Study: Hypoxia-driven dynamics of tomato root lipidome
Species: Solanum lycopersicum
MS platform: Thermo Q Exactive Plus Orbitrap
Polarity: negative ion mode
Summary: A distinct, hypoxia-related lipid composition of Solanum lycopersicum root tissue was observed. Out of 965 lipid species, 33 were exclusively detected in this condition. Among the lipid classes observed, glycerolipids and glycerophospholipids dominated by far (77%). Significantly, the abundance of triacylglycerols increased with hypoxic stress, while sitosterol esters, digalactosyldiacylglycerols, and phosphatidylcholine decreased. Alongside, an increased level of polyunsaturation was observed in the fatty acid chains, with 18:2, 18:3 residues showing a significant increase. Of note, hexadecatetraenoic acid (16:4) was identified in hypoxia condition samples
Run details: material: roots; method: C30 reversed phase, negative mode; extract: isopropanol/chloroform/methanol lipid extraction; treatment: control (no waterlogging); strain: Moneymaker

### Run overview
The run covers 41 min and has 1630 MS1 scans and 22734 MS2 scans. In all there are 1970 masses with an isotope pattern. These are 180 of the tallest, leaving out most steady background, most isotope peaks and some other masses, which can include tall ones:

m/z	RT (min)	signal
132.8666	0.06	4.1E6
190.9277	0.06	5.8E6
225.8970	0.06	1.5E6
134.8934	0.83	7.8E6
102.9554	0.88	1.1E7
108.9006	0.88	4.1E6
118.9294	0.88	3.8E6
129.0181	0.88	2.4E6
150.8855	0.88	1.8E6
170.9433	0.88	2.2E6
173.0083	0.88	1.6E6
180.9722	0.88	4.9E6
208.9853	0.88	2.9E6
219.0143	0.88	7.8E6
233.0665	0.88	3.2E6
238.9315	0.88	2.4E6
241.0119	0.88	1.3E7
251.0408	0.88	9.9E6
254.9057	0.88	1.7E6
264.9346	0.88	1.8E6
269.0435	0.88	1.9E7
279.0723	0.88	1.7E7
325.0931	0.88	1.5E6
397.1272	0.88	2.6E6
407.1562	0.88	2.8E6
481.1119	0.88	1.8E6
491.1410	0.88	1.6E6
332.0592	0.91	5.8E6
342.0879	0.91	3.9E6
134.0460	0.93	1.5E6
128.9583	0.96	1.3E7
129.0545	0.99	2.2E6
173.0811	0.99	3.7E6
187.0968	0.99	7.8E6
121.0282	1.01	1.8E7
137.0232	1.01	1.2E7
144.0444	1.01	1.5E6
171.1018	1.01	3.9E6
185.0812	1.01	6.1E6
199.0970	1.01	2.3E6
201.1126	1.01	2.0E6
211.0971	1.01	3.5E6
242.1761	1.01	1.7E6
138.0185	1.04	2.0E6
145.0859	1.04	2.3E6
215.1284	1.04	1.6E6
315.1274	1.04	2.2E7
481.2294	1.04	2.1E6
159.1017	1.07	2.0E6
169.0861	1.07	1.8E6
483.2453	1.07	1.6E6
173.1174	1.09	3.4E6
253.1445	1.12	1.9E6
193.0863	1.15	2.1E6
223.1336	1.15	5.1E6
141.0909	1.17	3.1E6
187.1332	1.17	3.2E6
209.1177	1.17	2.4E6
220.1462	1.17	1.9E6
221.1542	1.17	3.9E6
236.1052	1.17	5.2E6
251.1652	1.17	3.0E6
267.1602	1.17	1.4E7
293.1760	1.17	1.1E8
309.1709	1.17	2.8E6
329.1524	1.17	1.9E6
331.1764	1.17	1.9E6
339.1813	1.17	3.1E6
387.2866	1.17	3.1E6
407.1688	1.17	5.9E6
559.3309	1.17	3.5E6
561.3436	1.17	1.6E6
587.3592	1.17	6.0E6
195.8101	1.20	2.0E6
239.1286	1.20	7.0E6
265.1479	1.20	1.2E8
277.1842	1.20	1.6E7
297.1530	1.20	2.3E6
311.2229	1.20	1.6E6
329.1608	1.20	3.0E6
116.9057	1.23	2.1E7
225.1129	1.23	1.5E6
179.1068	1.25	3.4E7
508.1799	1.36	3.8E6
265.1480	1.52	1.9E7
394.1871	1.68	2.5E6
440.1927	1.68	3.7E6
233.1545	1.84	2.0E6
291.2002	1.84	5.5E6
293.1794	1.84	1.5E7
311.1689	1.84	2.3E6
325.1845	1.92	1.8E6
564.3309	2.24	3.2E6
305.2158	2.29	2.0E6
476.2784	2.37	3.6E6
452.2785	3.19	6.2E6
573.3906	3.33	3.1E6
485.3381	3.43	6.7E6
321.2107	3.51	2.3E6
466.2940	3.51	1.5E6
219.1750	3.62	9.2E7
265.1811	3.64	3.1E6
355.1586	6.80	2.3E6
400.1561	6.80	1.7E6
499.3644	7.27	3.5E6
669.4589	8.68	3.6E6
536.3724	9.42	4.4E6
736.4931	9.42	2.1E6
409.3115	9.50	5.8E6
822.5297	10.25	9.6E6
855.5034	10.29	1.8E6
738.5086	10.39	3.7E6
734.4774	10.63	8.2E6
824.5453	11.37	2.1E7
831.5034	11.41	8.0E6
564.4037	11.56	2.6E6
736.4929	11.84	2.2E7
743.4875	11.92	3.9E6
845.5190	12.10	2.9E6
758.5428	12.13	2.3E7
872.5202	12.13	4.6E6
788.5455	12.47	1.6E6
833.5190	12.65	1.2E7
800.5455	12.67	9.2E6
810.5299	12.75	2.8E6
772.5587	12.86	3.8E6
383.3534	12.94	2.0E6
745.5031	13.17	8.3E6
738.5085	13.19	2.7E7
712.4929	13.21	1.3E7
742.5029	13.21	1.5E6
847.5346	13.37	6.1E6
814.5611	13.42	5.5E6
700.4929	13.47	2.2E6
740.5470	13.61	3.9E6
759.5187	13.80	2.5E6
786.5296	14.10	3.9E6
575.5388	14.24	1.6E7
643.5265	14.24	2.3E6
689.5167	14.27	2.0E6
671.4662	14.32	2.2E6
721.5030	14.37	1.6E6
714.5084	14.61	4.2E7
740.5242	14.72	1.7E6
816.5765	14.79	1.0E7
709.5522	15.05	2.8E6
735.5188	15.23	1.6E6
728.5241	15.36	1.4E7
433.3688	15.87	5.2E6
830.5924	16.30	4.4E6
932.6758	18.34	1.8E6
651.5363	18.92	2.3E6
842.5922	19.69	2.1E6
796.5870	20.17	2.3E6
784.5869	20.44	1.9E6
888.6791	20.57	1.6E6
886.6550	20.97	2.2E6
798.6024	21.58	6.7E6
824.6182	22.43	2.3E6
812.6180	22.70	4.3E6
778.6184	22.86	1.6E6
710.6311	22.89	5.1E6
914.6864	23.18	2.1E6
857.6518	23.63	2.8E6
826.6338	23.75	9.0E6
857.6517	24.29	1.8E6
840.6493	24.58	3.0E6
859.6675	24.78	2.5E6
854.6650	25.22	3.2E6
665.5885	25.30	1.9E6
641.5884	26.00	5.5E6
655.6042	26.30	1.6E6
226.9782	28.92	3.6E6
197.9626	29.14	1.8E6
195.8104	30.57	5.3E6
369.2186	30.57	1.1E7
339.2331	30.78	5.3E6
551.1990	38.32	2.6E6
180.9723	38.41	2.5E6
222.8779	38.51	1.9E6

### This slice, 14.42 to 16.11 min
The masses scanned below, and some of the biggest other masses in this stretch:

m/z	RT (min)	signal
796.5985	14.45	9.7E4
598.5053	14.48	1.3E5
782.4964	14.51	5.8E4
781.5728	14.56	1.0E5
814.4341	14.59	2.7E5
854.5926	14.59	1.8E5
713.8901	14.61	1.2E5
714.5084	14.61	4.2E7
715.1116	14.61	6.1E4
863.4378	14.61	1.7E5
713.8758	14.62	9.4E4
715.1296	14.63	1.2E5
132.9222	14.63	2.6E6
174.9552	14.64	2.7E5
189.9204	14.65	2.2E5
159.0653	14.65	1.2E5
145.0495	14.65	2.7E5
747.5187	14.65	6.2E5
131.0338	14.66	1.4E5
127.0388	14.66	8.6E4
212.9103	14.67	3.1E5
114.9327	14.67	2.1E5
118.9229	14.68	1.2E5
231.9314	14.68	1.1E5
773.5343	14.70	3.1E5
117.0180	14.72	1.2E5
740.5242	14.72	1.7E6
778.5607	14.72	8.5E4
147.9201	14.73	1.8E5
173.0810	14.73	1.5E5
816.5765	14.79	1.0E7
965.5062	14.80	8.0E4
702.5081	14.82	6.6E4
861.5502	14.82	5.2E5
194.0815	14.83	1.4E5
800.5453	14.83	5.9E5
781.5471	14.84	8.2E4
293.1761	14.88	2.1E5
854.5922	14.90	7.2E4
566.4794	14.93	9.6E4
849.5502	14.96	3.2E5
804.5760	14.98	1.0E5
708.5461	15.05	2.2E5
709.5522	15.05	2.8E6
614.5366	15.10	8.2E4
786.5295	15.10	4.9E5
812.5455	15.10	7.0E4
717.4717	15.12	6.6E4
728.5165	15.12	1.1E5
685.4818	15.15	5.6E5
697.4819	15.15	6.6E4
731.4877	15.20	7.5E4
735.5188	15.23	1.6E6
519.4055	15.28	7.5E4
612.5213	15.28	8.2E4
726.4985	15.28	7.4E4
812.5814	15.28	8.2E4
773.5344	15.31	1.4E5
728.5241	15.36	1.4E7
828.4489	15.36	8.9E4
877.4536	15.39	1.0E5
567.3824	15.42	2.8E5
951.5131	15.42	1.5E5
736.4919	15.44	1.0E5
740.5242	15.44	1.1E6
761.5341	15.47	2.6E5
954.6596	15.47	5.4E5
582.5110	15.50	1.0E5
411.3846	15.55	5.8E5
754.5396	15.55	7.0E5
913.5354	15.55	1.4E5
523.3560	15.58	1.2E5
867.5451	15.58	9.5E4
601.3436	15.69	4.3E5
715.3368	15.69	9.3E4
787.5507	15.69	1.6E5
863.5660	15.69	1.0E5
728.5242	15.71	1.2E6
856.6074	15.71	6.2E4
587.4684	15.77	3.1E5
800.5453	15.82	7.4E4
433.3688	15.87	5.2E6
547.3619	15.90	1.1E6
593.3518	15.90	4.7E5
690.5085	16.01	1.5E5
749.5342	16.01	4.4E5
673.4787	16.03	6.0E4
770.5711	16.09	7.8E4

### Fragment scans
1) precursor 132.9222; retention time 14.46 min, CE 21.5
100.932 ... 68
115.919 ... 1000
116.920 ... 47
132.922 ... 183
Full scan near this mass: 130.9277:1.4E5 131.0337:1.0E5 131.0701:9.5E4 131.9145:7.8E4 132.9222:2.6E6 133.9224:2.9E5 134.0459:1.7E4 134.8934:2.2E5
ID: Likely inorganic or metal-containing ion. This scan alone may not settle the call.

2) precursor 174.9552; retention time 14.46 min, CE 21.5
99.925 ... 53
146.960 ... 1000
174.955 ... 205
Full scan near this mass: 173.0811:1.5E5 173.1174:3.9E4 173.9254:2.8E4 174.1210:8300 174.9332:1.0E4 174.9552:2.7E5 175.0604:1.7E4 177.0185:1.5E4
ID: Likely inorganic or metal-containing ion.

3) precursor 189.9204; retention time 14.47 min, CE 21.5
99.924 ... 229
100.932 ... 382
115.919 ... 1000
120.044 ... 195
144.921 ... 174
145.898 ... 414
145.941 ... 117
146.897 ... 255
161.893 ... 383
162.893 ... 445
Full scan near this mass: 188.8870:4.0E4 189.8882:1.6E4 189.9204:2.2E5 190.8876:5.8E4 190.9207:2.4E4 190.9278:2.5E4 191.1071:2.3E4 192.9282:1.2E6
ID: Likely inorganic or metal-containing ion.

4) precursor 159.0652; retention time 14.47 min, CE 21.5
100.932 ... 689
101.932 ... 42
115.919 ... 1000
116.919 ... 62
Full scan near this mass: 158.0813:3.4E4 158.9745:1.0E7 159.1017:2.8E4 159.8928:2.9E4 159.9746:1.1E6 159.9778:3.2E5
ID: Likely inorganic or metal-containing ion. The spectrum may be mixed.

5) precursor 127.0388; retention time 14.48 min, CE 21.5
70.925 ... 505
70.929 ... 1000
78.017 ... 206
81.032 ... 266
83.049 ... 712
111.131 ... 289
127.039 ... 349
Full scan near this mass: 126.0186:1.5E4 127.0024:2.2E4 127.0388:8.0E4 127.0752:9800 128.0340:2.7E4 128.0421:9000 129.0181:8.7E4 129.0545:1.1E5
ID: Precursor loses CO2 to 83.049, CH2O2 to 81.032.

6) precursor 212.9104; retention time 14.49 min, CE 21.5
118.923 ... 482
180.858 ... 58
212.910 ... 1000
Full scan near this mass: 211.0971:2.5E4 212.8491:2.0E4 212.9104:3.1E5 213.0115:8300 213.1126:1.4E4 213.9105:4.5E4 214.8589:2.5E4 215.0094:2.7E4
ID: Likely inorganic or metal-containing ion.

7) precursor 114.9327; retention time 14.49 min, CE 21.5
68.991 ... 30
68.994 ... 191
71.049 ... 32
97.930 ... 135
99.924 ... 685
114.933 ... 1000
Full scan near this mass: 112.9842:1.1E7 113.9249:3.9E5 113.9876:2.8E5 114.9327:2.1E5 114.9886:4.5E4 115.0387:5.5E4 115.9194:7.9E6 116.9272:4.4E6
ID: Likely inorganic or metal-containing ion. This scan alone may not settle the call.

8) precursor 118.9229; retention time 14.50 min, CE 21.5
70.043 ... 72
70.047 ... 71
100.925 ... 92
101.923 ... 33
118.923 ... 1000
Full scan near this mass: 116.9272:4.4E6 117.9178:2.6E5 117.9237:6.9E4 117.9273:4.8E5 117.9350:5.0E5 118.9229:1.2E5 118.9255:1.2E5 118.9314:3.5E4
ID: Likely inorganic or metal-containing ion. This scan alone may not settle the call. The spectrum may be mixed.

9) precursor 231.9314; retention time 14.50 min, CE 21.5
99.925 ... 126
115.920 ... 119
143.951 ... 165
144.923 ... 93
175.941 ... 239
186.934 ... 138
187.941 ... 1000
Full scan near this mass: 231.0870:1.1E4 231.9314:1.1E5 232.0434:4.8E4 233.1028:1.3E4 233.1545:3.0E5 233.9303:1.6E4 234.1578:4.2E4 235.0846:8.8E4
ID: Likely inorganic or metal-containing ion.

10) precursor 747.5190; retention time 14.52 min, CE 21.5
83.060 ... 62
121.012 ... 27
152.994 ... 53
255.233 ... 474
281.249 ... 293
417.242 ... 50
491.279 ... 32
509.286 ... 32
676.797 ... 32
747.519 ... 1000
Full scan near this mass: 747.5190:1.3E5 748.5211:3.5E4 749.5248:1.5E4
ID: Tentative composition C40H76O10P-.
Assigned peaks: 255.233: C16H31O2- | 281.249: C18H33O2- | 417.242: C21H38O6P- | 491.279: C24H44O8P- | 747.519: C40H76O10P- precursor

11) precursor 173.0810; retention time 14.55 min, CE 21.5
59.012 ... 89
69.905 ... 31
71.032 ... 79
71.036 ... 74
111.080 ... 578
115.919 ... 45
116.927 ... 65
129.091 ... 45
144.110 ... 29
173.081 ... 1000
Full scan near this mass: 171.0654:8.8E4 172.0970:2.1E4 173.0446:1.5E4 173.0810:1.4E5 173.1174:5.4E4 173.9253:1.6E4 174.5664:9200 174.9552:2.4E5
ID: Likely inorganic or metal-containing ion. This scan alone may not settle the call.

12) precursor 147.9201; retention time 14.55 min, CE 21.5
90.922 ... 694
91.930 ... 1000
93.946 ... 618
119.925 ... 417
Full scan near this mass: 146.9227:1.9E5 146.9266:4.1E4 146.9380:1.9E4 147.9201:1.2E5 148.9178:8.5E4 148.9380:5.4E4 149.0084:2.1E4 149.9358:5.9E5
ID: Likely inorganic or metal-containing ion.

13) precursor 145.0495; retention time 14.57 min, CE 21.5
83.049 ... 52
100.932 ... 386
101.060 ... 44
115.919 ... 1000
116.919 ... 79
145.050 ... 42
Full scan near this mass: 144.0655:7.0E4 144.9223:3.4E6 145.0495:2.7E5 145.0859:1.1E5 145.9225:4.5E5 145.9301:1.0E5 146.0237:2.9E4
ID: Likely inorganic or metal-containing ion. The spectrum may be mixed.

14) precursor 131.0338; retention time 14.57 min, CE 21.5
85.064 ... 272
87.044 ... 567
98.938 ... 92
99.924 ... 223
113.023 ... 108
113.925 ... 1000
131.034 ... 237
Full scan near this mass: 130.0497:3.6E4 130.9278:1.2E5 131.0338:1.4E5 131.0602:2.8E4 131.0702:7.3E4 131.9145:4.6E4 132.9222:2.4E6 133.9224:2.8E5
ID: Precursor loses CO2 to 87.044. The spectrum may be mixed.

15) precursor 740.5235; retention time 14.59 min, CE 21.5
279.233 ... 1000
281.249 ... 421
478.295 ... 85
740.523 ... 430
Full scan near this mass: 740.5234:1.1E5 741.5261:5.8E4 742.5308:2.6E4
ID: Ion C41H75NO8P-, likely [M-H]- of C41H76NO8P; structure open. Likely class: Glycerophospholipids.
Assigned peaks: 279.233: C18H31O2- | 281.249: C18H33O2- | 478.295: C23H45NO7P- | 740.523: C41H75NO8P- precursor

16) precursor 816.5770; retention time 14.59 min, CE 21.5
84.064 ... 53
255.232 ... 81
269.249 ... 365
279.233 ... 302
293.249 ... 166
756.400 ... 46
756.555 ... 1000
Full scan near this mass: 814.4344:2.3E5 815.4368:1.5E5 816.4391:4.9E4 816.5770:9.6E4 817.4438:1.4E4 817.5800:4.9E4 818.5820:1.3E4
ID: phosphatidylcholine; PC 17:0_18:2; C43H82NO8P; [M+HCOO]-.
Assigned peaks: 255.232: C16H31O2- | 269.249: C17H33O2- | 279.233: C18H31O2- | 293.249: C19H33O2- | 756.555: C42H79NO8P- loss of C2H4O2

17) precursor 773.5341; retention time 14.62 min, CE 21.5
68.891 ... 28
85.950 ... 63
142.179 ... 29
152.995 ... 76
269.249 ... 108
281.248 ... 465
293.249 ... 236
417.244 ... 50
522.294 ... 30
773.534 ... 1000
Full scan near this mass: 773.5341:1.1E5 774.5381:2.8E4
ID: PG 18:1_18:1, C42H79O10P, [M-H]-; phosphatidylglycerol (or its isomer BMP) by its class-specific fragments.
Assigned peaks: 152.995: C3H6O5P- | 269.249: C17H33O2- | 281.248: C18H33O2- | 293.249: C19H33O2- | 417.244: C28H33O3- | 773.534: C42H78O10P- precursor

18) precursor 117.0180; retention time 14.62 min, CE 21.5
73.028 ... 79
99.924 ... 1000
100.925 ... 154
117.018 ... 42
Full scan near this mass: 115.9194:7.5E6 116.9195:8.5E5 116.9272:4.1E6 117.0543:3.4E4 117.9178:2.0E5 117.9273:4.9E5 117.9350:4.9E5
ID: Likely inorganic or metal-containing ion. The spectrum may be mixed.

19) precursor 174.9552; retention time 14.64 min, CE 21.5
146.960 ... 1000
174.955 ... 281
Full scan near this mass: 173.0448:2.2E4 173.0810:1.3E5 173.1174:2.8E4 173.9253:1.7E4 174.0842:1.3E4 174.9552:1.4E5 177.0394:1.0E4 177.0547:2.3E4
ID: Likely inorganic or metal-containing ion. This scan alone may not settle the call.

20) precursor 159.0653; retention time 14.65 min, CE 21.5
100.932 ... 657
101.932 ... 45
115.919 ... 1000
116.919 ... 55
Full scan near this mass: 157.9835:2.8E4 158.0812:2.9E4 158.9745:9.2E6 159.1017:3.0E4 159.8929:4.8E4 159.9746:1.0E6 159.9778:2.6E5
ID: Likely inorganic or metal-containing ion. The spectrum may be mixed.

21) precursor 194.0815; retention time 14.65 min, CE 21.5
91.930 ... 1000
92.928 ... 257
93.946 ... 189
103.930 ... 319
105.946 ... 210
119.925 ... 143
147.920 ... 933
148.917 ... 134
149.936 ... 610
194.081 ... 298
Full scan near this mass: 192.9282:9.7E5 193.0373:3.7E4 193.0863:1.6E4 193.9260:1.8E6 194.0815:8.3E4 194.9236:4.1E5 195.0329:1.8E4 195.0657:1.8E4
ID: Likely inorganic or metal-containing ion. The spectrum may be mixed.

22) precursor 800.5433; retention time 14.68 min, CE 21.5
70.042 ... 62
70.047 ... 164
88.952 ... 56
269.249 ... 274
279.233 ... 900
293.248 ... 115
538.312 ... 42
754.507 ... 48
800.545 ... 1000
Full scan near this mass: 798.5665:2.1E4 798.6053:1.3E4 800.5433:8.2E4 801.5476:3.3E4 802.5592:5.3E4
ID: The ion is C41H80NNaO10P-. This ion alone may not settle the call.
Assigned peaks: 269.249: C17H33O2- | 279.233: C18H31O2- | 293.248: C19H33O2- | 538.312: C23H50NNaO9P- | 800.545: C41H80NNaO10P- precursor

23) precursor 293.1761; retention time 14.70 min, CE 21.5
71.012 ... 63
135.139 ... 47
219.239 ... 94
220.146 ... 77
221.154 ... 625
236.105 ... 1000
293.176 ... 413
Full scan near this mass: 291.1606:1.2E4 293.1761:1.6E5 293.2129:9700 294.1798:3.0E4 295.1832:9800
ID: Ion C17H25O4-, likely [M-H]- of C17H26O4; structure open.
Possible structures for C17H26O4 [M-H]- (probability): CC(C)(C)C1=CC(O)(CCC(=O)O)C=C(C(C)(C)C)C1=O (37%) | CCOC(=O)C1=CC(O)(C(C)(C)C)C(=O)C(C(C)(C)C)=C1 (4%) | (3,5-ditert-butyl-4-hydroxyphenyl) 3-hydroxypropanoate, CC(C)(C)c1cc(OC(=O)CCO)cc(C(C)(C)C)c1O (4%) | not listed (55%)
Assigned peaks: 221.154: C14H21O2- loss of C3H4O2 | 236.105: C13H16O4-• | 293.176: C17H25O4- precursor

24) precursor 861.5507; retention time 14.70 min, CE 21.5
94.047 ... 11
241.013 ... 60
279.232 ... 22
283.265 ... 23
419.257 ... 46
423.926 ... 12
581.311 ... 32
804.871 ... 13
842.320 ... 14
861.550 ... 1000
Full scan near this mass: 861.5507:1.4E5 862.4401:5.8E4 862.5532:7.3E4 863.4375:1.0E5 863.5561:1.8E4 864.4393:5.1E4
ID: [M-H]- of PI 18:0_18:2, C45H83O13P (rule-based lipid annotation).
Assigned peaks: 241.013: C6H10O8P- | 279.232: C18H31O2- | 283.265: C18H35O2- | 419.257: C21H40O6P- | 581.311: C27H50O11P- | 861.550: C45H82O13P- precursor

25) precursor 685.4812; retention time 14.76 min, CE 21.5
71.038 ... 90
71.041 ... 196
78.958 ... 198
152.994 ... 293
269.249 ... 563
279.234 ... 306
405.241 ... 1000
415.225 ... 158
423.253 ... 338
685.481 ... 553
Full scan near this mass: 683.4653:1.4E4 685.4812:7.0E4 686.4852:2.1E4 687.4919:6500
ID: The ion is C38H70O8P-. Likely class: Glycerophospholipids.
Assigned peaks: 269.249: C17H33O2- | 405.241: C20H38O6P- | 415.225: C21H36O6P- | 423.253: C20H40O7P- | 685.481: C38H70O8P- precursor

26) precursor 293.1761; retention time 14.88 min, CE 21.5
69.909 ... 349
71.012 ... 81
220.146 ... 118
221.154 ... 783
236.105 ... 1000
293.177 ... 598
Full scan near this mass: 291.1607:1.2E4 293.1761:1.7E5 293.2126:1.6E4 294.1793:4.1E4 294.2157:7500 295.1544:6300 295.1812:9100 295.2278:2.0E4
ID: Ion C17H25O4-, likely [M-H]- of C17H26O4; structure open.
Possible structures for C17H26O4 [M-H]- (probability): CC(C)(C)C1=CC(O)(CCC(=O)O)C=C(C(C)(C)C)C1=O (37%) | CCOC(=O)C1=CC(O)(C(C)(C)C)C(=O)C(C(C)(C)C)=C1 (4%) | (3,5-ditert-butyl-4-hydroxyphenyl) 3-hydroxypropanoate, CC(C)(C)c1cc(OC(=O)CCO)cc(C(C)(C)C)c1O (4%) | not listed (55%)
Assigned peaks: 220.146: C14H20O2-• | 221.154: C14H21O2- loss of C3H4O2 | 236.105: C13H16O4-• | 293.177: C17H25O4- precursor

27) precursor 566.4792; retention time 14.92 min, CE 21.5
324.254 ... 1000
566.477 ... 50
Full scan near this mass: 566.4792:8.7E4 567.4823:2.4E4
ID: Ion C34H64NO5-, likely [M-H]- of C34H65NO5; structure open. Likely class: Carboxylic acids and derivatives.
Possible structures for C34H65NO5 [M-H]- (probability): CC(C)CCCCCCCCCCCC(=O)OC(CCCCCCCCCCCC(C)C)CC(=O)NCC(=O)O (46%) | NAGly 15:0/17:0, CCCCCCCCCCCCCCC(=O)OC(CCCCCCCC)CCCCCCCC(=O)NCC(=O)O (8%) | not listed (46%)
Assigned peaks: 324.254: C19H34NO3- | 566.477: C34H64NO5- precursor

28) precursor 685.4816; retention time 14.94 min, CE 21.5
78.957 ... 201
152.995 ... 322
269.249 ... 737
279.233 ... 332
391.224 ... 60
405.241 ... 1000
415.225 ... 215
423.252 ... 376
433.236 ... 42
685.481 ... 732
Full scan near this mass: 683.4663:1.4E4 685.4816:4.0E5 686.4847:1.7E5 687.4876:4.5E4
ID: Fragments are those of a phosphatidic acid. Mass fits PA 17:0_18:2, C38H71O8P, as [M-H]-.
Assigned peaks: 269.249: C17H33O2- | 279.233: C18H31O2- | 405.241: C20H38O6P- | 415.225: C21H36O6P- | 423.252: C20H40O7P- | 433.236: C21H38O7P- | 685.481: C38H70O8P- precursor

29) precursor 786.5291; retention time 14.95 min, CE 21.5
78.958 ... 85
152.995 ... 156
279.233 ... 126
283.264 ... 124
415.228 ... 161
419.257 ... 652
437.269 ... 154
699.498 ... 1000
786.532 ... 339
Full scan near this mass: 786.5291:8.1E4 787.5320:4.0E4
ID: The ion is C42H77NO10P-. Likely class: Glycerophospholipids.
Assigned peaks: 279.233: C18H31O2- | 283.264: C18H35O2- | 415.228: C28H31O3- | 419.257: C21H40O6P- | 437.269: C24H40NO4P-• | 699.498: C39H72O8P- loss of C3H5NO2 | 786.532: C42H77NO10P- precursor

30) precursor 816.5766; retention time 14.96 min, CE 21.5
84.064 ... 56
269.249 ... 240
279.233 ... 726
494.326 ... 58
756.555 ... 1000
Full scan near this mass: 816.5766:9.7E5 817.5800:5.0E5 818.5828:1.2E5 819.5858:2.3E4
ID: Fragments are those of a phosphatidylcholine. Mass fits PC 17:0_18:2, C43H82NO8P, as [M+HCOO]-.
Assigned peaks: 269.249: C17H33O2- | 279.233: C18H31O2- | 494.326: C24H49NO7P- | 756.555: C42H79NO8P- loss of C2H4O2

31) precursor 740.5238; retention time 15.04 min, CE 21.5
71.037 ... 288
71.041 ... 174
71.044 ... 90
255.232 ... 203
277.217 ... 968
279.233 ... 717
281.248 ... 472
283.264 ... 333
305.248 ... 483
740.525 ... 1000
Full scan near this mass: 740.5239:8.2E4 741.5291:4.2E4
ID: Level 3: PE 36:3 | C41H76NO8P | [M-H]-.
Assigned peaks: 277.217: C18H29O2- | 279.233: C18H31O2- | 281.248: C18H33O2- | 283.264: C18H35O2- | 305.248: C20H33O2- | 740.525: C41H75NO8P- precursor

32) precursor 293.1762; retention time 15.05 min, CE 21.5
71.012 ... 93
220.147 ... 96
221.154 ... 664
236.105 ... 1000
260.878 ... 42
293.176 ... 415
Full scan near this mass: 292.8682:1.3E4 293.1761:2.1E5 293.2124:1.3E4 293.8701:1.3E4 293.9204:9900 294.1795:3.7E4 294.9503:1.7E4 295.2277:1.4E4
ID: Ion C17H25O4-, likely [M-H]- of C17H26O4; structure open.
Possible structures for C17H26O4 [M-H]- (probability): CC(C)(C)C1=CC(O)(CCC(=O)O)C=C(C(C)(C)C)C1=O (37%) | CCOC(=O)C1=CC(O)(C(C)(C)C)C(=O)C(C(C)(C)C)=C1 (4%) | (3,5-ditert-butyl-4-hydroxyphenyl) 3-hydroxypropanoate, CC(C)(C)c1cc(OC(=O)CCO)cc(C(C)(C)C)c1O (4%) | not listed (55%)
Assigned peaks: 221.154: C14H21O2- loss of C3H4O2 | 236.105: C13H16O4-• | 293.176: C17H25O4- precursor

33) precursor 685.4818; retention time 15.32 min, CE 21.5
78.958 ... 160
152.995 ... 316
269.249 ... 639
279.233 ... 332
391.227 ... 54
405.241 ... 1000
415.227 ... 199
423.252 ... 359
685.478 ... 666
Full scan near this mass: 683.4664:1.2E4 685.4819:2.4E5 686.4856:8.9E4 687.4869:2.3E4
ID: Lipid: PA 17:0_18:2 (C38H71O8P, [M-H]-).
Assigned peaks: 152.995: C3H6O5P- | 269.249: C17H33O2- | 279.233: C18H31O2- | 391.227: C19H36O6P- | 405.241: C20H38O6P- | 423.252: C20H40O7P- | 685.478: C38H70O8P- precursor

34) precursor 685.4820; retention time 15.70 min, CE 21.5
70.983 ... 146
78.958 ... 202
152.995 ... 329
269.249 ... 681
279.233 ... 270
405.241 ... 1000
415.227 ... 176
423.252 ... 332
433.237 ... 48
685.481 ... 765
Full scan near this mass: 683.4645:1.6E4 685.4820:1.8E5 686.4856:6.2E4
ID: Fragments are those of a phosphatidic acid. Mass fits PA 17:0_18:2, C38H71O8P, as [M-H]-.
Assigned peaks: 269.249: C17H33O2- | 279.233: C18H31O2- | 405.241: C20H38O6P- | 415.227: C21H36O6P- | 423.252: C20H40O7P- | 685.481: C38H70O8P- precursor

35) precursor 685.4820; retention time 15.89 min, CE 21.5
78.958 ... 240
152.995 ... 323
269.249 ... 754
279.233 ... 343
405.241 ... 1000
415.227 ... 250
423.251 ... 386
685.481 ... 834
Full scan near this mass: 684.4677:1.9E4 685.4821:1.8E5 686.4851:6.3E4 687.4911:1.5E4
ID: phosphatidic acid; PA 17:0_18:2; C38H71O8P; [M-H]-.
Assigned peaks: 269.249: C17H33O2- | 279.233: C18H31O2- | 405.241: C20H38O6P- | 415.227: C21H36O6P- | 423.251: C20H40O7P- | 685.481: C38H70O8P- precursor

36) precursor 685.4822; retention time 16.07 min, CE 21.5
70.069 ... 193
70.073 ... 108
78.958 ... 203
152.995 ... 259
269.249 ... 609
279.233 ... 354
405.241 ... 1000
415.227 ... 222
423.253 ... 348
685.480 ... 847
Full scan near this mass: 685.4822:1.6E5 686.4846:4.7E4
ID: phosphatidic acid; PA 17:0_18:2; C38H71O8P; [M-H]-.
Assigned peaks: 269.249: C17H33O2- | 279.233: C18H31O2- | 405.241: C20H38O6P- | 423.253: C20H40O7P- | 685.480: C38H70O8P- precursor

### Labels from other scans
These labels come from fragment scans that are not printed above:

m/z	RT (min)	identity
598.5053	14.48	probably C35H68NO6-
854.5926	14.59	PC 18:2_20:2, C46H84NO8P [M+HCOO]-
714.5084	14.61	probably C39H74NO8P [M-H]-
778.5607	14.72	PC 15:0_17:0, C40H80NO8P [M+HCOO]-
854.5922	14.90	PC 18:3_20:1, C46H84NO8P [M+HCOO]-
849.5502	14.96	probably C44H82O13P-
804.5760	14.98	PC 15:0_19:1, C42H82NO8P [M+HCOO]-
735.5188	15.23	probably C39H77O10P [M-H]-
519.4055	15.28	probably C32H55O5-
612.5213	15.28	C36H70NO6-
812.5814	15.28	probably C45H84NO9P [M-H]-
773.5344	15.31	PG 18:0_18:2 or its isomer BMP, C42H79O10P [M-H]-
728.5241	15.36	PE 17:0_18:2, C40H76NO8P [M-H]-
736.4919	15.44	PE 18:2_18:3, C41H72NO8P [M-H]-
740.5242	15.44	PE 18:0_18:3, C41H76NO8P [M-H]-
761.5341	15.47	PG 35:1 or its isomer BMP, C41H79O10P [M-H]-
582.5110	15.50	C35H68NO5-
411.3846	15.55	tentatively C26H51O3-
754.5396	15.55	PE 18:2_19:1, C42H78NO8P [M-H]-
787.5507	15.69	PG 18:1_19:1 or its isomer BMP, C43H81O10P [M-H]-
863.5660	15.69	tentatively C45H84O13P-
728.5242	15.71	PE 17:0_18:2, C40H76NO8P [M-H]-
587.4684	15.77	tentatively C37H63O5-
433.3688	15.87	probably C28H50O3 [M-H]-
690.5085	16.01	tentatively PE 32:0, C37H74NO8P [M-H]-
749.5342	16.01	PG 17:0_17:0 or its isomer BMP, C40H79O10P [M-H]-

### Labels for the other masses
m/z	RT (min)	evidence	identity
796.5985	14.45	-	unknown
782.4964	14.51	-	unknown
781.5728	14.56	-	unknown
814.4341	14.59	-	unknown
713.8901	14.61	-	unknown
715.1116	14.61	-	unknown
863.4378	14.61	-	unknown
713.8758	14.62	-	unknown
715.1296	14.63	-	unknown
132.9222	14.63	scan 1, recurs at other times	probably an inorganic or metal-containing ion (perhaps background, or a peak's tail)
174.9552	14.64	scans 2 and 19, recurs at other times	probably an inorganic or metal-containing ion (perhaps background, or a peak's tail)
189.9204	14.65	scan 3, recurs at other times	probably an inorganic or metal-containing ion (perhaps background, or a peak's tail)
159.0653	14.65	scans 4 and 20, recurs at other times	probably an inorganic or metal-containing ion (perhaps background, or a peak's tail)
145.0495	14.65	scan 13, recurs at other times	probably an inorganic or metal-containing ion (perhaps background, or a peak's tail)
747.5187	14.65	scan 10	tentatively C40H76O10P-
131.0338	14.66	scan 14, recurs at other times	unknown (perhaps background, or a peak's tail)
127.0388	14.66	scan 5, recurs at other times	unknown (perhaps background, or a peak's tail)
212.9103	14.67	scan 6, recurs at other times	probably an inorganic or metal-containing ion (perhaps background, or a peak's tail)
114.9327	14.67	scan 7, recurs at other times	probably an inorganic or metal-containing ion (perhaps background, or a peak's tail)
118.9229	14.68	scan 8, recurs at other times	probably an inorganic or metal-containing ion (perhaps background, or a peak's tail)
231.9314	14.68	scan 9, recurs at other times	probably an inorganic or metal-containing ion (perhaps background, or a peak's tail)
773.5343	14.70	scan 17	PG 18:1_18:1 or its isomer BMP, C42H79O10P [M-H]-
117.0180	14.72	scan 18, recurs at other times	probably an inorganic or metal-containing ion (perhaps background, or a peak's tail)
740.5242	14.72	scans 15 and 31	PE 36:3, C41H76NO8P [M-H]-
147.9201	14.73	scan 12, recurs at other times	probably an inorganic or metal-containing ion (perhaps background, or a peak's tail)
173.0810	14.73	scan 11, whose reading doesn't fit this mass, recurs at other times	unknown (perhaps background, or a peak's tail)
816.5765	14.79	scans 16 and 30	PC 17:0_18:2, C43H82NO8P [M+HCOO]-
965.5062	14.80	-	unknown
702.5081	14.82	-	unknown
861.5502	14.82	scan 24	PI 18:0_18:2, C45H83O13P [M-H]-
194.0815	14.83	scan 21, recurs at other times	probably an inorganic or metal-containing ion (perhaps background, or a peak's tail)
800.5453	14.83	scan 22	probably C41H80NNaO10P-
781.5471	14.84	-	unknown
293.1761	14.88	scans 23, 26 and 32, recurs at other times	probably C17H26O4 [M-H]- (perhaps background, or a peak's tail)
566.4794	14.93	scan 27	probably C34H65NO5 [M-H]-
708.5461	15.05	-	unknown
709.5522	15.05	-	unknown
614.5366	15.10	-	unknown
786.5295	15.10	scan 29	C42H77NO10P-
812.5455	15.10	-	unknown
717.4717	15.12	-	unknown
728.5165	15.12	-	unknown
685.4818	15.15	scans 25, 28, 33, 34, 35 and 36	PA 17:0_18:2, C38H71O8P [M-H]-
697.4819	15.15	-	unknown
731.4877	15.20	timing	probably [M+HCOO]- of the molecule that gives 685.4818 (PA 17:0_18:2)
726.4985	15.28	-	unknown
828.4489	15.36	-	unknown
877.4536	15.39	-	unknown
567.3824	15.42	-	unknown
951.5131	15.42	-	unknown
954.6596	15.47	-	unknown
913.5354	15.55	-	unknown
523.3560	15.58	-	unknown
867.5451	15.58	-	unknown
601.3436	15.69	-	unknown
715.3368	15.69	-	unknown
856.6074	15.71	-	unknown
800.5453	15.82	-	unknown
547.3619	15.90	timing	probably [M+CF3COO]- of the molecule that gives 433.3688 (C28H50O3)
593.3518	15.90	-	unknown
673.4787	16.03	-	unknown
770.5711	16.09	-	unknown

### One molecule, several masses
- At 15.15 min, 2 masses probably come from one molecule, PA 17:0_18:2 (C38H71O8P): 685.4818 [M-H]- and 731.4877 [M+HCOO]-.
- At 15.87 min, 2 masses probably come from one molecule, C28H50O3: 433.3688 [M-H]- and 547.3619 [M+CF3COO]-.